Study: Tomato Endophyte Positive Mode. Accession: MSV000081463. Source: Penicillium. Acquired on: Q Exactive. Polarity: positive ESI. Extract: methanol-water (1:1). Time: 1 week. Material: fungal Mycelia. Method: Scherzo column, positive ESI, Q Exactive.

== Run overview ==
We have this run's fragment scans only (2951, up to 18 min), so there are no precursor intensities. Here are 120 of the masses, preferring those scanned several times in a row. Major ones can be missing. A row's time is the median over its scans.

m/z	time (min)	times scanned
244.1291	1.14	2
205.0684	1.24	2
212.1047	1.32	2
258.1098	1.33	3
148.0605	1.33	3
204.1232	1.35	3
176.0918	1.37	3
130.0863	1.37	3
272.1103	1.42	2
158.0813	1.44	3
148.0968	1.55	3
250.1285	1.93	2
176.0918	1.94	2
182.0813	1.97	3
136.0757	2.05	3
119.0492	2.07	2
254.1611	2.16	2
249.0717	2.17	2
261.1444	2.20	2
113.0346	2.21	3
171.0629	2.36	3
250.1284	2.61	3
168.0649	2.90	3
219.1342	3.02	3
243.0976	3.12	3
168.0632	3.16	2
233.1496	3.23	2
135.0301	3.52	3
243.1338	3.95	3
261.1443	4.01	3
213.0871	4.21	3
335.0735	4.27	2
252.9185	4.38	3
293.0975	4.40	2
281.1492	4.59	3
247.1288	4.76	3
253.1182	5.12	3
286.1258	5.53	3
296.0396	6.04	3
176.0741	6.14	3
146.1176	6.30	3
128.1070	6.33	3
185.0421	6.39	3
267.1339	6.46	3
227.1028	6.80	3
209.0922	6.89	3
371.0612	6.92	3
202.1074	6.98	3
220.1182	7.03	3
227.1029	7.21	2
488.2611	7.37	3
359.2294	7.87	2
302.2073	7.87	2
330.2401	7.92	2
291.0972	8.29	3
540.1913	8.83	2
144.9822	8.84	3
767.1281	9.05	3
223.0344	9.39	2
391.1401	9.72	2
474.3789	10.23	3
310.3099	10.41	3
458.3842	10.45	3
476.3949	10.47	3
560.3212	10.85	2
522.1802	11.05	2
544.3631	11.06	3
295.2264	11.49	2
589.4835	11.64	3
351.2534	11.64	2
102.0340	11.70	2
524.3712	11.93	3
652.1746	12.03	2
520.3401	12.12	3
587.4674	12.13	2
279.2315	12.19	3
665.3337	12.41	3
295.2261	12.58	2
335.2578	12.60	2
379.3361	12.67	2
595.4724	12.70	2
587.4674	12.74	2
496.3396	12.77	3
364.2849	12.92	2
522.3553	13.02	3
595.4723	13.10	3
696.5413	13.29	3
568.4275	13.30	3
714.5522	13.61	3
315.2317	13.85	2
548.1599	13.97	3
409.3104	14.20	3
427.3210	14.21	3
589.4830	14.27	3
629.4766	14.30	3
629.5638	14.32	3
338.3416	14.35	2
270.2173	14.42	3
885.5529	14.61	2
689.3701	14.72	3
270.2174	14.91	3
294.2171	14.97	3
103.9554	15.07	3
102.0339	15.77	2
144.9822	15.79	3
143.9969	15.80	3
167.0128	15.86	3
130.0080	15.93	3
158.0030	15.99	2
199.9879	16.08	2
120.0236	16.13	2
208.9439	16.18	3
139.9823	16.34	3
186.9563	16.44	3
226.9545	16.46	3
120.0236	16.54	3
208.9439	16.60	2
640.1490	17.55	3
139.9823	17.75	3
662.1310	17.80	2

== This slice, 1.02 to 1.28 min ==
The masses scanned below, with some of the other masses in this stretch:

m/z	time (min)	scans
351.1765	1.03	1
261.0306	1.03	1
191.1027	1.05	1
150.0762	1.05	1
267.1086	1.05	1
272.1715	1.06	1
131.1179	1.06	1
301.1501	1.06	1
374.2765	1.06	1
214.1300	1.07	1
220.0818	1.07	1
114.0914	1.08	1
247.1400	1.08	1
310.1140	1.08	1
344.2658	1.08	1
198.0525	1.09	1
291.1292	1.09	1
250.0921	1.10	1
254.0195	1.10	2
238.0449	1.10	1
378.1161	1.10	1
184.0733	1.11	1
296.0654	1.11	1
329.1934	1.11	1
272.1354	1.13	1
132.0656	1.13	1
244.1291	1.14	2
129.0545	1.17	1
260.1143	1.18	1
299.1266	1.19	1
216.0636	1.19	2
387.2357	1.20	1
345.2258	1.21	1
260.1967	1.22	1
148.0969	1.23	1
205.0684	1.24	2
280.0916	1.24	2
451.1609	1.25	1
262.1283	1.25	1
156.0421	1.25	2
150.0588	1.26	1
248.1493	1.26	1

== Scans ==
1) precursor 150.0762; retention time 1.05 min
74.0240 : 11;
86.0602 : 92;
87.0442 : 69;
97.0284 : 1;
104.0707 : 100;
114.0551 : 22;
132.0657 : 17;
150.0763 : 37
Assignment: Tentatively NC(CC(O)CO)C(=O)O (C5H11NO4, [M+H]+). Likely class: Carboxylic acids and derivatives.
Assigned peaks:
  150.0763 = precursor
  132.0657 = C5H10NO3+ loss of H2O
  114.0551 = C5H8NO2+ loss of 2 H2O
  104.0707 = C4H10NO2+ loss of CH2O2
  87.0442 = C4H7O2+ loss of CH5NO2
  86.0602 = C4H8NO+ loss of CH2O2 + H2O
  74.0240 = C2H4NO2+ loss of C3H8O2
Ranked candidates for C5H11NO4 [M+H]+:
  NC(CC(O)CO)C(=O)O 0.65
  2-amino-4,4-dihydroxy-3-methylbutanoic acid, CC(C(O)O)C(N)C(=O)O 0.06
  not listed 0.29

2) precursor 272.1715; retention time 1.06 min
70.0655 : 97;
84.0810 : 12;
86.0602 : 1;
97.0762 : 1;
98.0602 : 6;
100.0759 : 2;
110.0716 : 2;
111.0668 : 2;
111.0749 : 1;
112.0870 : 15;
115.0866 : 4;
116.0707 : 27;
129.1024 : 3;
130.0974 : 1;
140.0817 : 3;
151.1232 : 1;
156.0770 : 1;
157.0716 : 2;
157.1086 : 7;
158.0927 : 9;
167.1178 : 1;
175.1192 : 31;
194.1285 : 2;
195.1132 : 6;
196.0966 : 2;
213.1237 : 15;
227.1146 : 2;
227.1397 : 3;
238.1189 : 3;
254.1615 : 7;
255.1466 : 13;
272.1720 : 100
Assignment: C11H22N5O3+; most likely C11H21N5O3 as [M+H]+. No structure assigned. Likely class: Carboxylic acids and derivatives.
Assigned peaks:
  272.1720 = precursor
  254.1615 = C11H20N5O2+ loss of H2O
  213.1237 = C10H17N2O3+ loss of CH5N3
  195.1132 = C10H15N2O2+ loss of CH7N3O
  175.1192 = C6H15N4O2+ loss of C5H7NO
  158.0927 = C6H12N3O2+ loss of C5H10N2O
  157.1086 = C6H13N4O+ loss of C5H9NO2
  116.0707 = C5H10NO2+ loss of C6H12N4O
  112.0870 = C5H10N3+ loss of C6H12N2O3
  98.0602 = C5H8NO+ loss of C6H14N4O2
  84.0810 = C5H10N+ loss of C6H12N4O3
  70.0655 = C4H8N+
Ranked candidates for C11H21N5O3 [M+H]+:
  NC(N)=NCCCC(N)C(=O)N1CCCC1C(=O)O 0.40
  Prolylarginine, N=C(N)NCCCC(NC(=O)C1CCCN1)C(=O)O 0.07
  not listed 0.53

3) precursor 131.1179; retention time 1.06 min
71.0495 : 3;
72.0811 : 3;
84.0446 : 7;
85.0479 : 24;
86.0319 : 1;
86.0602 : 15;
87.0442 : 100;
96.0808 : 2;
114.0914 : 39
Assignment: Ion formula C6H15N2O+; adduct and structure open. This scan alone may not settle the call. Much of the strong signal is not assigned to this ion.

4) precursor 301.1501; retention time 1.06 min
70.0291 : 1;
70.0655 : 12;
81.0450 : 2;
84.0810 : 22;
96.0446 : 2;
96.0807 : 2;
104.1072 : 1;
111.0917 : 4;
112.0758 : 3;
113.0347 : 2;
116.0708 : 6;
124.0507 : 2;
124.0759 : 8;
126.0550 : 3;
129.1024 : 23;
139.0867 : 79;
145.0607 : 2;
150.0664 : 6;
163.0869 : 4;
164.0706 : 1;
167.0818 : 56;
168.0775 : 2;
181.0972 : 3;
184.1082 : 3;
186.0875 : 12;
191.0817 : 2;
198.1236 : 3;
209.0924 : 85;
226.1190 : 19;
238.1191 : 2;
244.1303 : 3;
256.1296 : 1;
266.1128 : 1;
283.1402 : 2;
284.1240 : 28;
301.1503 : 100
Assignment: Ion formula C12H21N4O5+; adduct and structure open.
Assigned peaks:
  301.1503 = precursor
  284.1240 = C12H18N3O5+ loss of NH3
  226.1190 = C10H16N3O3+ loss of C2H5NO2
  209.0924 = C10H13N2O3+ loss of C2H8N2O2
  186.0875 = C7H12N3O3+ loss of C5H9NO2
  184.1082 = C8H14N3O2+ loss of C4H7NO3
  167.0818 = C8H11N2O2+ loss of C4H10N2O3
  163.0869 = C9H11N2O+ loss of C3H10N2O4
  150.0664 = C7H8N3O+ loss of C5H13NO4
  139.0867 = C7H11N2O+ loss of C5H10N2O4
  129.1024 = C6H13N2O+ loss of C6H8N2O4
  124.0759 = C7H10NO+ loss of C5H11N3O4
  116.0708 = C5H10NO2+ loss of C7H11N3O3
  111.0917 = C6H11N2+ loss of C6H10N2O5
  84.0810 = C5H10N+
  70.0655 = C4H8N+

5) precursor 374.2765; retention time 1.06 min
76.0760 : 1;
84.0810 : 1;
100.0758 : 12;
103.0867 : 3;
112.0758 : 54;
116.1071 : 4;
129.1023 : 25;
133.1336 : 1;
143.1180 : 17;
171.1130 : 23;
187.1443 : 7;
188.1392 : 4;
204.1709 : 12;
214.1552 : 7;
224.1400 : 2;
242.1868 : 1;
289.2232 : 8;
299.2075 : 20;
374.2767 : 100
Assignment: Tentative formulas, best first: C17H36N5O4+, score 0.73. If right, neutral C17H35N5O4, [M+H]+. Assuming C17H36N5O4+: fragments: 299.2075 C14H27N4O3+, 289.2232 C13H29N4O3+, 214.1552 C10H20N3O2+, 204.1709 C9H22N3O2+, 188.1392 C8H18N3O2+, 187.1443 C9H19N2O2+, 171.1130 C8H15N2O2+, 143.1180 C7H15N2O+, 129.1023 C6H13N2O+, 116.1071 C6H14NO+, 112.0758 C6H10NO+, 103.0867 C4H11N2O+, 100.0758 C5H10NO+.

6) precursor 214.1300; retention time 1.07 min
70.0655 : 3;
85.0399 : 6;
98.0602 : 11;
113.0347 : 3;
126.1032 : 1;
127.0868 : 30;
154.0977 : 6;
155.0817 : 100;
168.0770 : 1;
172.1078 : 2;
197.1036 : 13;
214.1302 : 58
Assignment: C8H16N5O2+; most likely C8H15N5O2 as [M+H]+. No structure assigned. Likely class: Carboxylic acids and derivatives.
Assigned peaks:
  214.1302 = precursor
  197.1036 = C8H13N4O2+ loss of NH3
  155.0817 = C7H11N2O2+ loss of CH5N3
  154.0977 = C7H12N3O+ loss of CH4N2O
  127.0868 = C6H11N2O+ loss of C2H5N3O
  98.0602 = C5H8NO+ loss of C3H8N4O
  85.0399 = C3H5N2O+ loss of C5H11N3O
Ranked candidates for C8H15N5O2 [M+H]+:
  2-[3-[(2S)-3,6-dioxopiperazin-2-yl]propyl]guanidine, NC(N)=NCCCC1NC(=O)CNC1=O 0.46
  not listed 0.54

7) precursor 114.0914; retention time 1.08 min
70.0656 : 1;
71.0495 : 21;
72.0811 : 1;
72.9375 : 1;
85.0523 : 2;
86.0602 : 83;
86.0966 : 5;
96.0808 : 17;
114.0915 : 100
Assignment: Ion formula C6H12NO+; adduct and structure open.
Assigned peaks:
  114.0915 = precursor
  96.0808 = C6H10N+ loss of H2O
  86.0966 = C5H12N+ loss of CO
  86.0602 = C4H8NO+ loss of C2H4
  71.0495 = C4H7O+ loss of C2H5N

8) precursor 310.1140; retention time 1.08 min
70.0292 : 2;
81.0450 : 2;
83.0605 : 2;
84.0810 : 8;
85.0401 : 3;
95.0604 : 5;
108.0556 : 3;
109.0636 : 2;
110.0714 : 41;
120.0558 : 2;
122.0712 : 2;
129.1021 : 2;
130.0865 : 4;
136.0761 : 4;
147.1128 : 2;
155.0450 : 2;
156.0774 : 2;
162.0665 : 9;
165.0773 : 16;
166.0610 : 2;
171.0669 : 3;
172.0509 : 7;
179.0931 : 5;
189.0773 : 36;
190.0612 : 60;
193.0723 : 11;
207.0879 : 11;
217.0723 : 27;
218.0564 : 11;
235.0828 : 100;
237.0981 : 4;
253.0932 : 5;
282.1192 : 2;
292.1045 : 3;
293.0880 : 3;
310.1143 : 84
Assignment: Tentative formulas, best first: C12H16N5O5+, score 0.81. If right, neutral C12H15N5O5, [M+H]+. Assuming C12H16N5O5+: assigned product ions: 253.0932 C10H13N4O4+, 237.0981 C10H13N4O3+, 235.0828 C10H11N4O3+, 218.0564 C10H8N3O3+, 217.0723 C10H9N4O2+, 207.0879 C9H11N4O2+, 193.0723 C8H9N4O2+, 190.0612 C9H8N3O2+, 189.0773 C9H9N4O+, 179.0931 C8H11N4O+, 172.0509 C9H6N3O+, 165.0773 C7H9N4O+, 162.0665 C8H8N3O+, 130.0865 C6H12NO2+, 110.0714 C5H8N3+, 95.0604 C5H7N2+, 84.0810 C5H10N+. Precursor loses C2H5NO2 to 235.0828.

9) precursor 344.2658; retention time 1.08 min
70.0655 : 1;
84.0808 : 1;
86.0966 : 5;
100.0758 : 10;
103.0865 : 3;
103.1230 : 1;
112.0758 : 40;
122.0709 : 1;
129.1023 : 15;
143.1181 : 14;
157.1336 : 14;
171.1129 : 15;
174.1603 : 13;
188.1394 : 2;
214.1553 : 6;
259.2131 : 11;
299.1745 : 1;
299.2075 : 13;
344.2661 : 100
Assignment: Tentative formulas, best first: C16H34N5O3+, score 0.73. If right, neutral C16H33N5O3, [M+H]+. Assuming C16H34N5O3+: peaks explained: 299.2075 C14H27N4O3+, 259.2131 C12H27N4O2+, 214.1553 C10H20N3O2+, 188.1394 C8H18N3O2+, 174.1603 C8H20N3O+, 171.1129 C8H15N2O2+, 157.1336 C8H17N2O+, 143.1181 C7H15N2O+, 129.1023 C6H13N2O+, 112.0758 C6H10NO+, 103.0865 C4H11N2O+, 100.0758 C5H10NO+, 86.0966 C5H12N+. Precursor loses C2H7N to 299.2075.

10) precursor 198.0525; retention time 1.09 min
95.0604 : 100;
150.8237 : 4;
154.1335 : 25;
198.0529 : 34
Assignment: Ion formula C5H13NO5P+; adduct and structure open. This ion alone may not settle the call. Much of the strong signal is not assigned to this ion.

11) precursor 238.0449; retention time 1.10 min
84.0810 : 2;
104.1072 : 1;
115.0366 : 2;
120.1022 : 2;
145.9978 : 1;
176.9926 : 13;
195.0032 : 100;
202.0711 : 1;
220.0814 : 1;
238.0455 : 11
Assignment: Tentatively glycerol-3-phosphoethanolamine, NCCOP(=O)(O)OCC(O)CO (C5H14NO6P, [M+Na]+). Likely class: Glycerophospholipids.
Assigned peaks:
  238.0455 = precursor
  195.0032 = C3H9NaO6P+ loss of C2H5N
  176.9926 = C3H7NaO5P+ loss of C2H7NO
Ranked candidates for C5H14NO6P [M+Na]+:
  glycerol-3-phosphoethanolamine, NCCOP(=O)(O)OCC(O)CO 0.61
  not listed 0.39

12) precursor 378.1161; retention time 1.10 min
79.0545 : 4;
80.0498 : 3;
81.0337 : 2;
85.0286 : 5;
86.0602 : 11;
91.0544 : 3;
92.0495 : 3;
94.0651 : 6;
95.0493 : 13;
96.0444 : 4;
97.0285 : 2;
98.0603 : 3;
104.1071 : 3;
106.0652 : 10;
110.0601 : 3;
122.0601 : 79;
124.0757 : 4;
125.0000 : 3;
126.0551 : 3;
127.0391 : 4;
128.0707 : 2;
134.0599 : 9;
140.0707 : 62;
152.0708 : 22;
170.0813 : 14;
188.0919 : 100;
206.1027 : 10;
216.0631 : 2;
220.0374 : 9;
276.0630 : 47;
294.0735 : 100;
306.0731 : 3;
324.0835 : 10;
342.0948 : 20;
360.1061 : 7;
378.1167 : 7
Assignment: Ion formula probably C11H25NO11P+.
Assigned peaks:
  378.1167 = precursor
  360.1061 = C11H23NO10P+ loss of H2O
  342.0948 = C11H21NO9P+ loss of 2 H2O
  324.0835 = C11H19NO8P+ loss of 3 H2O
  294.0735 = C10H17NO7P+
  276.0630 = C10H15NO6P+
  206.1027 = C8H16NO5+ loss of C3H9O6P
  188.0919 = C8H14NO4+
  170.0813 = C8H12NO3+
  152.0708 = C8H10NO2+
  140.0707 = C7H10NO2+
  134.0599 = C8H8NO+
  127.0391 = C6H7O3+
  124.0757 = C7H10NO+
  122.0601 = C7H8NO+
  106.0652 = C7H8N+
  95.0493 = C6H7O+
  94.0651 = C6H8N+
  86.0602 = C4H8NO+
  85.0286 = C4H5O2+
Ranked candidates for C11H24NO11P [M+H]+:
  O=P(O)(OCCNC1C(O)OC(CO)C(O)C1O)OCC(O)CO (in silico) 0.15
  not listed 0.85

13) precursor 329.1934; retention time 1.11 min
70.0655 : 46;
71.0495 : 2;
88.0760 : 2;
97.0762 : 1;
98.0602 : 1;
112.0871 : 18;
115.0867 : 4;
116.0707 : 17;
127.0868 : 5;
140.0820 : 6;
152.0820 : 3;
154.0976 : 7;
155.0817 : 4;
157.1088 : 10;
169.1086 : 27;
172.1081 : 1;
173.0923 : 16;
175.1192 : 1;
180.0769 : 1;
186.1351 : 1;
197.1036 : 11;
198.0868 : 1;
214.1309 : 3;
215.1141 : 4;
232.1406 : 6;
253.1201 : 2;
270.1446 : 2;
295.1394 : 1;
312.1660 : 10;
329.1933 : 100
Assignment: [M+H]+ of C13H24N6O4; a weak lead is Arg-Gly-Pro, NC(N)=NCCCC(N)C(=O)NCC(=O)N1CCCC1C(=O)O or something close to it. Likely class: Polypeptides.
Assigned peaks:
  329.1933 = precursor
  312.1660 = C13H22N5O4+ loss of NH3
  270.1446 = C12H20N3O4+ loss of CH5N3
  232.1406 = C8H18N5O3+ loss of C5H7NO
  215.1141 = C8H15N4O3+ loss of C5H10N2O
  214.1309 = C8H16N5O2+ loss of C5H9NO2
  197.1036 = C8H13N4O2+ loss of C5H12N2O2
  173.0923 = C7H13N2O3+ loss of C6H12N4O
  169.1086 = C7H13N4O+ loss of C6H12N2O3
  157.1088 = C6H13N4O+ loss of C7H12N2O3
  155.0817 = C7H11N2O2+ loss of C6H14N4O2
  154.0976 = C7H12N3O+ loss of C6H13N3O3
  152.0820 = C7H10N3O+ loss of C6H15N3O3
  140.0820 = C6H10N3O+ loss of C7H15N3O3
  127.0868 = C6H11N2O+
  116.0707 = C5H10NO2+
  115.0867 = C5H11N2O+
  112.0871 = C5H10N3+
  88.0760 = C4H10NO+
  71.0495 = C4H7O+
  70.0655 = C4H8N+

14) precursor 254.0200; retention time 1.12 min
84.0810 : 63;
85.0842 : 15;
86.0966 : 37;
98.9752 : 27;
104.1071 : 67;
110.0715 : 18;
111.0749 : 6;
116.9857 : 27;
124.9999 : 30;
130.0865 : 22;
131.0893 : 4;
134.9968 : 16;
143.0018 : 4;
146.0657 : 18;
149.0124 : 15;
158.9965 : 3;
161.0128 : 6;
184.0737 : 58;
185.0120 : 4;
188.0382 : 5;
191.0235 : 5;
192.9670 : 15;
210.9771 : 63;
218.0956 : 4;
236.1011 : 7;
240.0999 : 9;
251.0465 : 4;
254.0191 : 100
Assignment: Comes out with scan 11, and the two masses fit one molecule, C5H14NO6P, as [M+Na]+ there and [M+K]+ here. Without that clue: No annotation.

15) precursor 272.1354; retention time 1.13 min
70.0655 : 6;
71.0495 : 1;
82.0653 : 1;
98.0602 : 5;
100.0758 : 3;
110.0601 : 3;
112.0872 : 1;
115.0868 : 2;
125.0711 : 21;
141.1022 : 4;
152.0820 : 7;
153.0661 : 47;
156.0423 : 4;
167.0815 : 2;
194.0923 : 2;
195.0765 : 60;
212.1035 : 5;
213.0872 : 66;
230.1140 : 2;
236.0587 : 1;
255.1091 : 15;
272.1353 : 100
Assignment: C10H18N5O4+; most likely C10H17N5O4 as [M+H]+. No structure assigned. Likely class: Carboxylic acids and derivatives.
Assigned peaks:
  272.1353 = precursor
  255.1091 = C10H15N4O4+ loss of NH3
  213.0872 = C9H13N2O4+ loss of CH5N3
  212.1035 = C9H14N3O3+ loss of CH4N2O
  195.0765 = C9H11N2O3+ loss of CH7N3O
  153.0661 = C7H9N2O2+ loss of C3H9N3O2
  152.0820 = C7H10N3O+ loss of C3H8N2O3
  141.1022 = C7H13N2O+ loss of C3H5N3O3
  125.0711 = C6H9N2O+ loss of C4H9N3O3
  110.0601 = C6H8NO+ loss of C4H10N4O3
  100.0758 = C5H10NO+ loss of C5H8N4O3
  98.0602 = C5H8NO+ loss of C5H10N4O3
  70.0655 = C4H8N+
Ranked candidates for C10H17N5O4 [M+H]+:
  cyclo(L-arginyl-aspartyl), N=C(N)NCCCC1NC(=O)C(CC(=O)O)NC1=O 0.39
  not listed 0.61

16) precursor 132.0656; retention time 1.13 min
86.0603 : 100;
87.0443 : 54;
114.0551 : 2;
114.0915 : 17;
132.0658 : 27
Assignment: Appears at about the same time as scan 1, and together they fit one molecule, C5H11NO4, as [M+H]+ there and [M+H-H2O]+ here. So this ion is probably C5H10NO3+.
Assigned peaks:
  132.0658 = precursor
  87.0443 = C4H7O2+ loss of CH3NO
  86.0603 = C4H8NO+ loss of CH2O2
Ranked candidates for C5H9NO3 [M+H]+:
  glutaramic acid, NC(=O)CCCC(=O)O 0.07
  4-formamidobutanoic acid, O=CNCCCC(=O)O 0.03
  not listed 0.90

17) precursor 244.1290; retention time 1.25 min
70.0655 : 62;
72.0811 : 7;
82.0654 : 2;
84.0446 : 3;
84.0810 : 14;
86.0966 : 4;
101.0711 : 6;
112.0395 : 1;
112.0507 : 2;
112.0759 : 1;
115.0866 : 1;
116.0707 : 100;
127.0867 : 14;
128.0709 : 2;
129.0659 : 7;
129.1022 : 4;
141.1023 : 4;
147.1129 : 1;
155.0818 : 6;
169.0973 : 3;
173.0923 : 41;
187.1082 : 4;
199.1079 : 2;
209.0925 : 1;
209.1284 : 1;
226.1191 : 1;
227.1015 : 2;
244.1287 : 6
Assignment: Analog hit: H-Gly-Gly-Pro-OH | NCC(=O)NCC(=O)N1CCCC1C(=O)O | [M+H]+ | delta +14.0157 | +CH2. Formula C10H17N3O4, [M+H]+. Suggests one more CH2 (methylated form or homolog). The formula is firmer than the structure.
Assigned peaks:
  244.1287 = precursor
  187.1082 = C8H15N2O3+ loss of C2H3NO
  173.0923 = C7H13N2O3+ loss of C3H5NO
  169.0973 = C8H13N2O2+ loss of C2H5NO2
  155.0818 = C7H11N2O2+ loss of C3H7NO2
  141.1023 = C7H13N2O+ loss of C3H5NO3
  129.0659 = C5H9N2O2+ loss of C5H9NO2
  128.0709 = C6H10NO2+ loss of C4H8N2O2
  127.0867 = C6H11N2O+ loss of C4H7NO3
  116.0707 = C5H10NO2+ loss of C5H8N2O2
  101.0711 = C4H9N2O+ loss of C6H9NO3
  84.0810 = C5H10N+ loss of C5H8N2O4
  70.0655 = C4H8N+ loss of C6H10N2O4

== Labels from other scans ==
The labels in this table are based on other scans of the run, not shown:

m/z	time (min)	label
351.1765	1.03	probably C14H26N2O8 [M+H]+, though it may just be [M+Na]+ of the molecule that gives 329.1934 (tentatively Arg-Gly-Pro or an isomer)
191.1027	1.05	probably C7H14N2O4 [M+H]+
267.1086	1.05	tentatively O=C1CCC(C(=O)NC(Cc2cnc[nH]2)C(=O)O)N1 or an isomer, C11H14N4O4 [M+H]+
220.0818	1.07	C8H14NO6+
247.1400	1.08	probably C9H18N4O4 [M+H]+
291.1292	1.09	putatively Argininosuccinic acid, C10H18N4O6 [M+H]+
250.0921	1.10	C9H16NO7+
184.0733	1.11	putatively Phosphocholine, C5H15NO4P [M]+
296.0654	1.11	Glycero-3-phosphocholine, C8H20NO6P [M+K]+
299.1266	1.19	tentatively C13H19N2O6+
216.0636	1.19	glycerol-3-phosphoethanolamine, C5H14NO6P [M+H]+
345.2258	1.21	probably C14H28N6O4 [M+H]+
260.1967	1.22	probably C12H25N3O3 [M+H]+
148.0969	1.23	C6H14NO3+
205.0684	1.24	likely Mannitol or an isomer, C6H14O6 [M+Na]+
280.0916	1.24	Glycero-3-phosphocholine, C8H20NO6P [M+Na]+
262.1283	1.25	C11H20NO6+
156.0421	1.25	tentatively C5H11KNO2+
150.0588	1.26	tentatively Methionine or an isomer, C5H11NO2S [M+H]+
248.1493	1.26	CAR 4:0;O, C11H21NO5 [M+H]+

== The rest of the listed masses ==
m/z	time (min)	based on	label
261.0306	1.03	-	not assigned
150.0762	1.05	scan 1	tentatively NC(CC(O)CO)C(=O)O, C5H11NO4 [M+H]+
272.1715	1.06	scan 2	probably C11H21N5O3 [M+H]+
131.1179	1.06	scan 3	probably C6H15N2O+ (the spectrum may be mixed)
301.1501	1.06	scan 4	C12H21N4O5+
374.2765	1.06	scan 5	not assigned
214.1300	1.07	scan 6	probably C8H15N5O2 [M+H]+
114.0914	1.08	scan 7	C6H12NO+
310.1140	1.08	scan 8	not assigned
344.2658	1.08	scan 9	not assigned
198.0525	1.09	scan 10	probably C5H13NO5P+ (the spectrum may be mixed)
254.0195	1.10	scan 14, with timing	probably [M+K]+ of the molecule that gives 238.0449 (tentatively glycerol-3-phosphoethanolamine)
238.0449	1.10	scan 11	tentatively glycerol-3-phosphoethanolamine, C5H14NO6P [M+Na]+
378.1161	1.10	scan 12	tentatively C11H25NO11P+
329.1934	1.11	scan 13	tentatively Arg-Gly-Pro or an isomer, C13H24N6O4 [M+H]+
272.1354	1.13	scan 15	probably C10H17N5O4 [M+H]+
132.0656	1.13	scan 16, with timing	probably [M+H-H2O]+ of the molecule that gives 150.0762 (tentatively NC(CC(O)CO)C(=O)O)
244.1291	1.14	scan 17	probably C10H17N3O4 [M+H]+
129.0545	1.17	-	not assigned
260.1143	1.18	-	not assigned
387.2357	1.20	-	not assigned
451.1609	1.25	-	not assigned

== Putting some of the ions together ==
- At 1.05 min, 2 masses probably come from one molecule, tentatively NC(CC(O)CO)C(=O)O (C5H11NO4): 150.0762 [M+H]+ and 132.0656 [M+H-H2O]+.
- At 1.10 min, 2 masses probably come from one molecule, tentatively glycerol-3-phosphoethanolamine (C5H14NO6P): 238.0449 [M+Na]+ and 254.0195 [M+K]+.